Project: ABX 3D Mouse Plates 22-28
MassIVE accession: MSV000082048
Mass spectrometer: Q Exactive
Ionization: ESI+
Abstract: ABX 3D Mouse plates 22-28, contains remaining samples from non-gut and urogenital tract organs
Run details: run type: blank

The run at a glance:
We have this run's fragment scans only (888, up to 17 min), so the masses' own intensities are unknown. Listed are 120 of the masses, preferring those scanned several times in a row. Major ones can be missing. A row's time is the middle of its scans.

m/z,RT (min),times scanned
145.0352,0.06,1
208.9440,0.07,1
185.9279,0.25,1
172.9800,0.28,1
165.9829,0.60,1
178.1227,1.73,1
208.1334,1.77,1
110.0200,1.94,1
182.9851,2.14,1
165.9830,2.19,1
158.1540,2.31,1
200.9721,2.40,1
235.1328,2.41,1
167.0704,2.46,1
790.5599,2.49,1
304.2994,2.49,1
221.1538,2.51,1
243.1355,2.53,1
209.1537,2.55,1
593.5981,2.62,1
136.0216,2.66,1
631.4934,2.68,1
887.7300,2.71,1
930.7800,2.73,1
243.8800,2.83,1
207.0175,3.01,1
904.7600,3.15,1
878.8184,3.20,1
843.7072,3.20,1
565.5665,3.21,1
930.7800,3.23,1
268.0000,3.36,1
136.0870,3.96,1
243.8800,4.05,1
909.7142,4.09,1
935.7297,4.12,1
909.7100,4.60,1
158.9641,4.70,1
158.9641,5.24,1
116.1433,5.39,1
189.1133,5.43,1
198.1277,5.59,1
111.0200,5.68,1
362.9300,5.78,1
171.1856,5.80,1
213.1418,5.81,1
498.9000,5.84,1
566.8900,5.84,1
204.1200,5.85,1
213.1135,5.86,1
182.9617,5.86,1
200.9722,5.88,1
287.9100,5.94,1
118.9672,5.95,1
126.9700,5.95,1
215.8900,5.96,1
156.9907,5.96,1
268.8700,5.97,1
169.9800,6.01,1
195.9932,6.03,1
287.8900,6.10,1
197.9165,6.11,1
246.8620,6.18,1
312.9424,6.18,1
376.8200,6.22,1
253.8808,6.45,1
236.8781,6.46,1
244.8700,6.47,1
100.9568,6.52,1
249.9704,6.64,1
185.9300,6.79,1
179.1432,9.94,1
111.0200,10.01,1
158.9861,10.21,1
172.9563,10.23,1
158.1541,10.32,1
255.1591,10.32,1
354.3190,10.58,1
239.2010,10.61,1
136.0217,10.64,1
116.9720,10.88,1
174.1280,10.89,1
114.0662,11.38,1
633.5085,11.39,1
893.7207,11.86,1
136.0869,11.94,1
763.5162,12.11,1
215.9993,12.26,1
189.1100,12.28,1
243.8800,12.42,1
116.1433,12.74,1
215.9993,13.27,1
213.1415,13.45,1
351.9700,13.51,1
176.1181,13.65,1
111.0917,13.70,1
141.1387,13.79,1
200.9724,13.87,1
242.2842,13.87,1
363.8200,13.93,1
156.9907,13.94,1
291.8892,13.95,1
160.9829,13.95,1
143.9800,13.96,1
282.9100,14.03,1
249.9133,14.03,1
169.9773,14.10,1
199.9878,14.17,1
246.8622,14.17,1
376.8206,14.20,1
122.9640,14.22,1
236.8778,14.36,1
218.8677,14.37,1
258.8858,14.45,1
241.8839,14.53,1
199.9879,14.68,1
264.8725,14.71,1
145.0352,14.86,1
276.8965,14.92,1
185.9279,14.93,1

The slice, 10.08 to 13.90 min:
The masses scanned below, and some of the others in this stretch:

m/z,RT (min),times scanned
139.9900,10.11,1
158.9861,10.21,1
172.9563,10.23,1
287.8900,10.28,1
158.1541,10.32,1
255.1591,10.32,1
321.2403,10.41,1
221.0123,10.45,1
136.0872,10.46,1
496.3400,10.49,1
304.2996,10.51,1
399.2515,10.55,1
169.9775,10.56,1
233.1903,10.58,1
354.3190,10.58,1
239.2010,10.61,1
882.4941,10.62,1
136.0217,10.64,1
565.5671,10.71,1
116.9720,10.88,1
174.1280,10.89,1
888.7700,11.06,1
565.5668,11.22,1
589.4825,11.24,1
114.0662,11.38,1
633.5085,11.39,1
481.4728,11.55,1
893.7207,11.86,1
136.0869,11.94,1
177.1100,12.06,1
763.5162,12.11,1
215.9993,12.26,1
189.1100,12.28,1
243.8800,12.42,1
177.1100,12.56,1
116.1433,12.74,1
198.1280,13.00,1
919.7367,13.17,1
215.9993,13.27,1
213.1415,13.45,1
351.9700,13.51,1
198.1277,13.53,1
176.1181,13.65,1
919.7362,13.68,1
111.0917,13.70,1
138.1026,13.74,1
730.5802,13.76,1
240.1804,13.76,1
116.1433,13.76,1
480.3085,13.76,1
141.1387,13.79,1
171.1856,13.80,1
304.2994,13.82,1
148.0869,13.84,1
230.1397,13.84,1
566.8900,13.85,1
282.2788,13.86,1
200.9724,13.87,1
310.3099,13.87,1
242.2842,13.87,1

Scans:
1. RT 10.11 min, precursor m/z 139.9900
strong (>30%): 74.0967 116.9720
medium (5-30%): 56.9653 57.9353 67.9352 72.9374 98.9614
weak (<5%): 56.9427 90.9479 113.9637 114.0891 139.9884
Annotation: Reads as inorganic or metal-containing ion.

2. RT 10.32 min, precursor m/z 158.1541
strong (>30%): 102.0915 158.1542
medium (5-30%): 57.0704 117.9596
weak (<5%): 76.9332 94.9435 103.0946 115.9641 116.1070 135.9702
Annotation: C9H20NO+; most likely C9H19NO as [M+H]+. No structure assigned.
Peak formulas, by exact mass: 57.0704 C4H9+; 102.0915 C5H12NO+; 158.1542 precursor

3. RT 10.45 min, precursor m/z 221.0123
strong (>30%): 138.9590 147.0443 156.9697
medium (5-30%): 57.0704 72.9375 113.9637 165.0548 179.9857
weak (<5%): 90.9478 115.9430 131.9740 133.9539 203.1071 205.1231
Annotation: Reads as inorganic or metal-containing ion.

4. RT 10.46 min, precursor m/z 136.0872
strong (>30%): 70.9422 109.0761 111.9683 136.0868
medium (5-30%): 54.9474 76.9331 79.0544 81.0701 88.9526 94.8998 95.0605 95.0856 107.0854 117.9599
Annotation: Ion formula C7H10N3+; adduct and structure open.

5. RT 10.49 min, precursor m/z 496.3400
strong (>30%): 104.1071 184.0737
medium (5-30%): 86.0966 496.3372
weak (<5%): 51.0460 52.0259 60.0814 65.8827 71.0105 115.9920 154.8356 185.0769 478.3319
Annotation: LPC 16:0, C24H50NO7P, [M+H]+; lysophosphatidylcholine by its class-specific fragments. Branching and the place of the chain on the backbone are not determined.
Peak formulas, by exact mass: 86.0966 C5H12N+; 104.1071 C5H14NO+; 184.0737 C5H15NO4P+; 496.3372 precursor

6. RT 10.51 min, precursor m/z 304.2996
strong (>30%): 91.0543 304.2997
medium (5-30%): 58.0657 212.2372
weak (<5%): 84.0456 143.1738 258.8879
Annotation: Benzododecinium, CCCCCCCCCCCC[N+](C)(C)Cc1ccccc1 or a close isomer (C21H38N, [M]+).
Candidates for C21H38N [M]+, with the chance of each: Benzododecinium, CCCCCCCCCCCC[N+](C)(C)Cc1ccccc1 0.48; none of these 0.52
Peak formulas, by exact mass: 58.0657 C3H8N+; 91.0543 C7H7+; 212.2372 C14H30N+; 304.2997 precursor

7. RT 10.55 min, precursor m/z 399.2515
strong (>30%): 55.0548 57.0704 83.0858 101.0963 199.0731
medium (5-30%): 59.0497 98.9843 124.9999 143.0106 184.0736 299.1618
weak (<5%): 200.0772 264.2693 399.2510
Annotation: Tri(butoxyethyl)phosphate, CCCCOCCOP(=O)(OCCOCCCC)OCCOCCCC or a close isomer (C18H39O7P, [M+H]+).
Candidates for C18H39O7P [M+H]+, with the chance of each: Tri(butoxyethyl)phosphate, CCCCOCCOP(=O)(OCCOCCCC)OCCOCCCC 0.48; none of these 0.52
Peak formulas, by exact mass: 55.0548 C4H7+; 57.0704 C4H9+; 59.0497 C3H7O+; 83.0858 C6H11+; 98.9843 H4O4P+; 101.0963 C6H13O+; 124.9999 C2H6O4P+; 143.0106 C2H8O5P+; 199.0731 C6H16O5P+; 299.1618 C12H28O6P+; 399.2510 precursor

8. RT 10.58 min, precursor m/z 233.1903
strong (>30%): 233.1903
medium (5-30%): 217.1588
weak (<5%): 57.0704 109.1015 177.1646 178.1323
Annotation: Ion formula C16H25O+; adduct and structure open.
Candidates for C16H24O [M+H]+, with the chance of each: 1-(3,5-ditert-butylphenyl)ethanone, CC(=O)c1cc(C(C)(C)C)cc(C(C)(C)C)c1 0.13; 2,6-ditert-butyl-4-ethenylphenol, C=Cc1cc(C(C)(C)C)c(O)c(C(C)(C)C)c1 0.06; none of these 0.81
Peak formulas, by exact mass: 57.0704 C4H9+; 109.1015 C8H13+; 177.1646 C13H21+; 217.1588 C15H21O+; 233.1903 precursor

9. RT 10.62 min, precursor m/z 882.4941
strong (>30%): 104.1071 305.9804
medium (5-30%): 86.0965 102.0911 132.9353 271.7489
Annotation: Unassigned.

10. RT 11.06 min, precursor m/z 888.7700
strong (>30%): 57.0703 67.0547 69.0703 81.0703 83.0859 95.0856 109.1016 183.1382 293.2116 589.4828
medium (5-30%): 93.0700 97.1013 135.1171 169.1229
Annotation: C55H102NO7+; most likely C55H98O7 as [M+NH4]+. No structure assigned. Class: Glycerolipids.
Peak formulas, by exact mass: 57.0703 C4H9+; 67.0547 C5H7+; 69.0703 C5H9+; 81.0703 C6H9+; 83.0859 C6H11+; 93.0700 C7H9+; 95.0856 C7H11+; 97.1013 C7H13+; 109.1016 C8H13+; 135.1171 C10H15+; 169.1229 C10H17O2+; 183.1382 C11H19O2+; 293.2116 C18H29O3+; 589.4828 C37H65O5+

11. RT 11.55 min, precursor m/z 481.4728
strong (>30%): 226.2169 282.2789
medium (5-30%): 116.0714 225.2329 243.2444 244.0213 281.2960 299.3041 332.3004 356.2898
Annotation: C30H61N2O2+; most likely C30H60N2O2 as [M+H]+. No structure assigned.
Candidates for C30H60N2O2 [M+H]+, with the chance of each: CCCCCCCCCCCCCCCC(=O)NCCNC(=O)CCCCCCCCCCC (in silico) 0.18; none of these 0.82
Peak formulas, by exact mass: 116.0714 C5H10NO2+; 225.2329 C14H29N2+; 226.2169 C14H28NO+; 243.2444 C14H31N2O+; 281.2960 C18H37N2+; 282.2789 C18H36NO+; 299.3041 C18H39N2O+

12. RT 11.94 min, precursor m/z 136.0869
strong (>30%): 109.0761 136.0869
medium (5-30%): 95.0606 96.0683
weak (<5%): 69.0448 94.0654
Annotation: Ion formula C7H10N3+; adduct and structure open.
Peak formulas, by exact mass: 69.0448 C3H5N2+; 94.0654 C6H8N+; 95.0606 C5H7N2+; 109.0761 C6H9N2+; 136.0869 precursor

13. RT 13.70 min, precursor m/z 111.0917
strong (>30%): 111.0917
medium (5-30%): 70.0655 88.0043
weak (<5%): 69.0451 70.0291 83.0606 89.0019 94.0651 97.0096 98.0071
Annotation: Ion formula C6H11N2+; adduct and structure open.
Peak formulas, by exact mass: 69.0451 C3H5N2+; 70.0655 C4H8N+; 83.0606 C4H7N2+; 94.0651 C6H8N+; 111.0917 precursor

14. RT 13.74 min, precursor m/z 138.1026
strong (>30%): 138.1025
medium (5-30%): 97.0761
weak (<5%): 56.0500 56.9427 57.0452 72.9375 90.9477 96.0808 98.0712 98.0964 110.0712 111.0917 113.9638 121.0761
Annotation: Ion formula C7H12N3+; adduct and structure open.
Peak formulas, by exact mass: 56.0500 C3H6N+; 57.0452 C2H5N2+; 96.0808 C6H10N+; 97.0761 C5H9N2+; 98.0712 C4H8N3+; 98.0964 C6H12N+; 110.0712 C5H8N3+; 111.0917 C6H11N2+; 121.0761 C7H9N2+; 138.1025 precursor

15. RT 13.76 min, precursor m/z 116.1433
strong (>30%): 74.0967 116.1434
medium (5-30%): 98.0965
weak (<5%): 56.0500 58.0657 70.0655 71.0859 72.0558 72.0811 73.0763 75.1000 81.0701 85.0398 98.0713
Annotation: C7H18N+; most likely C7H17N as [M+H]+. No structure assigned.
Candidates for C7H17N [M+H]+, with the chance of each: N,N-diethylpropan-2-amine, CCN(CC)C(C)C 0.05; CCCN(CC)CC 0.05; none of these 0.90
Peak formulas, by exact mass: 72.0811 C4H10N+; 74.0967 C4H12N+; 116.1434 precursor

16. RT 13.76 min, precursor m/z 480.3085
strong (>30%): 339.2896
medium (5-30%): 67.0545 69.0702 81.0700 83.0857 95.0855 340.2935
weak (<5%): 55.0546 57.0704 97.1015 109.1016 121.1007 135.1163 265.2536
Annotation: Level 3: LPE 18:1 | C23H46NO7P | [M+H]+. Double-bond position and branching are not determined.
Peak formulas, by exact mass: 57.0704 C4H9+; 67.0545 C5H7+; 69.0702 C5H9+; 81.0700 C6H9+; 83.0857 C6H11+; 95.0855 C7H11+; 97.1015 C7H13+; 121.1007 C9H13+; 135.1163 C10H15+; 265.2536 C18H33O+; 339.2896 C21H39O3+

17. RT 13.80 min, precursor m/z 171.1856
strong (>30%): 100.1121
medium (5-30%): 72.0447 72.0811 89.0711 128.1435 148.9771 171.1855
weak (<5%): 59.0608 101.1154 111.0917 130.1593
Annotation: Ion formula C10H23N2+; adduct and structure open.
Peak formulas, by exact mass: 72.0811 C4H10N+; 100.1121 C6H14N+; 128.1435 C8H18N+; 130.1593 C8H20N+; 171.1855 precursor

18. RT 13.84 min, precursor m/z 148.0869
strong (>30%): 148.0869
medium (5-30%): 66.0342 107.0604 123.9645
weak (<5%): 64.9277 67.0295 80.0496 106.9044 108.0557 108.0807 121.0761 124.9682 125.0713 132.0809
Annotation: Ion formula C8H10N3+; adduct and structure open. Possibly formed in the source.
Peak formulas, by exact mass: 66.0342 C4H4N+; 67.0295 C3H3N2+; 80.0496 C5H6N+; 107.0604 C6H7N2+; 108.0557 C5H6N3+; 108.0807 C7H10N+; 121.0761 C7H9N2+; 148.0869 precursor

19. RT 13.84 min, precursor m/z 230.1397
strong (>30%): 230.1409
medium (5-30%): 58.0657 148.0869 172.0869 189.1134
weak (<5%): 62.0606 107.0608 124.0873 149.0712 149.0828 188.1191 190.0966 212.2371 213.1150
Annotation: Ion formula C12H16N5+; adduct and structure open.
Peak formulas, by exact mass: 58.0657 C3H8N+; 107.0608 C6H7N2+; 124.0873 C6H10N3+; 148.0869 C8H10N3+; 149.0828 C7H9N4+; 172.0869 C10H10N3+; 188.1191 C11H14N3+; 189.1134 C10H13N4+; 230.1409 precursor

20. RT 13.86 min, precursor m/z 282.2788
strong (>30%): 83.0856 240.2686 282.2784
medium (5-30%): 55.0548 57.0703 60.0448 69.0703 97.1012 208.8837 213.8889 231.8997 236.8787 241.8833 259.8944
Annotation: Ion formula C18H36NO+; adduct and structure open.
Candidates, with the chance of each: CCCCCCC=CCCCCCCCCNC(C)=O as [M+H]+ (in silico) 0.09; N-[(2S,3R)-3-hydroxyhexadecan-2-yl]acetamide, CCCCCCCCCCCCCC(O)C(C)NC(C)=O as [M+H-H2O]+ 0.03; none of these 0.88
Peak formulas, by exact mass: 55.0548 C4H7+; 57.0703 C4H9+; 60.0448 C2H6NO+; 69.0703 C5H9+; 83.0856 C6H11+; 97.1012 C7H13+; 240.2686 C16H34N+; 282.2784 precursor

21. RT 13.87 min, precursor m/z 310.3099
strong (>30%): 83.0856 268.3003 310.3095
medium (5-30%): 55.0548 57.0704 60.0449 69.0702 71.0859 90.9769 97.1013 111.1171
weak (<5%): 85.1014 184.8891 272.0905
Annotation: Ion formula C20H40NO+; adduct and structure open.
Peak formulas, by exact mass: 55.0548 C4H7+; 57.0704 C4H9+; 60.0449 C2H6NO+; 69.0702 C5H9+; 71.0859 C5H11+; 83.0856 C6H11+; 85.1014 C6H13+; 97.1013 C7H13+; 111.1171 C8H15+; 268.3003 C18H38N+; 310.3095 precursor

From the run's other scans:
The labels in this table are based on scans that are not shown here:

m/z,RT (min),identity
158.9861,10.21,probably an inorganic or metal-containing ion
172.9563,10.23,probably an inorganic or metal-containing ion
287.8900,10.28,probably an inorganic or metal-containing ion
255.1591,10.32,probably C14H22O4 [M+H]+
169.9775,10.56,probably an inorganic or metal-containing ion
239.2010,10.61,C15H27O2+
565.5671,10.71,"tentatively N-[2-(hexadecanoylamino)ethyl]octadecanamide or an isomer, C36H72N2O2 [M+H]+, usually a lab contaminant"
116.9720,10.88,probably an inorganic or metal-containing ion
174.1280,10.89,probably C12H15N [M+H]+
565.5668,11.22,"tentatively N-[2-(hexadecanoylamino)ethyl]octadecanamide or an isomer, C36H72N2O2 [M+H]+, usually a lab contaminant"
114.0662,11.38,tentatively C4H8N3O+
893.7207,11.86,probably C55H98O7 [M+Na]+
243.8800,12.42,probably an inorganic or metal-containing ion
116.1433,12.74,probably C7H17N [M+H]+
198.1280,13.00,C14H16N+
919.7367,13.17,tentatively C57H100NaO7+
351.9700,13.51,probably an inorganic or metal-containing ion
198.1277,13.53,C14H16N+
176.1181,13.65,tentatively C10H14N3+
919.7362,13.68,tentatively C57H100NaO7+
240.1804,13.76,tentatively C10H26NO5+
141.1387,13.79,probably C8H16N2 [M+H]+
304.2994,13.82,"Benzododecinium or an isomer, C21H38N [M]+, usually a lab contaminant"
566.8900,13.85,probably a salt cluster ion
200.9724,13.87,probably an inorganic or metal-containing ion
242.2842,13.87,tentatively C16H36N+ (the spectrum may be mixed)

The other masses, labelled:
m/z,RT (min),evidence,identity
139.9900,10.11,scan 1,probably an inorganic or metal-containing ion
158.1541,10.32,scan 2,probably C9H19NO [M+H]+
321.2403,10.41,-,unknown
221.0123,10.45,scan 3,probably an inorganic or metal-containing ion
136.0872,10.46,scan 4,probably C7H10N3+
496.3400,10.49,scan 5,"LPC 16:0, C24H50NO7P [M+H]+"
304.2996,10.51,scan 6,"Benzododecinium or an isomer, C21H38N [M]+, usually a lab contaminant"
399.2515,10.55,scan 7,"Tri(butoxyethyl)phosphate or an isomer, C18H39O7P [M+H]+, usually a lab contaminant"
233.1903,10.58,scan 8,C16H25O+
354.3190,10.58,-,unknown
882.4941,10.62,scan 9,unknown
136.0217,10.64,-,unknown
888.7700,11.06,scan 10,probably C55H98O7 [M+NH4]+
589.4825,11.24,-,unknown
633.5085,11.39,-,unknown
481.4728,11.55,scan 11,probably C30H60N2O2 [M+H]+
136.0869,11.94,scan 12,C7H10N3+
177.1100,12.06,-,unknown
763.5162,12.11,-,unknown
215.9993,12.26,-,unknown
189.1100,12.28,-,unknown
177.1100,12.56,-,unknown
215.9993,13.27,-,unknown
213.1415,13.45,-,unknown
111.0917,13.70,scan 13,C6H11N2+
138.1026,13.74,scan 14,C7H12N3+
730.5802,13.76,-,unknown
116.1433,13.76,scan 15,probably C7H17N [M+H]+
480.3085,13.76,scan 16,"LPE 18:1, C23H46NO7P [M+H]+"
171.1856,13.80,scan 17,C10H23N2+
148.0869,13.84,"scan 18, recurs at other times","C8H10N3+ (perhaps background, or a peak's tail)"
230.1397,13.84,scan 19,C12H16N5+
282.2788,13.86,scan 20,C18H36NO+
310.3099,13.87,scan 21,C20H40NO+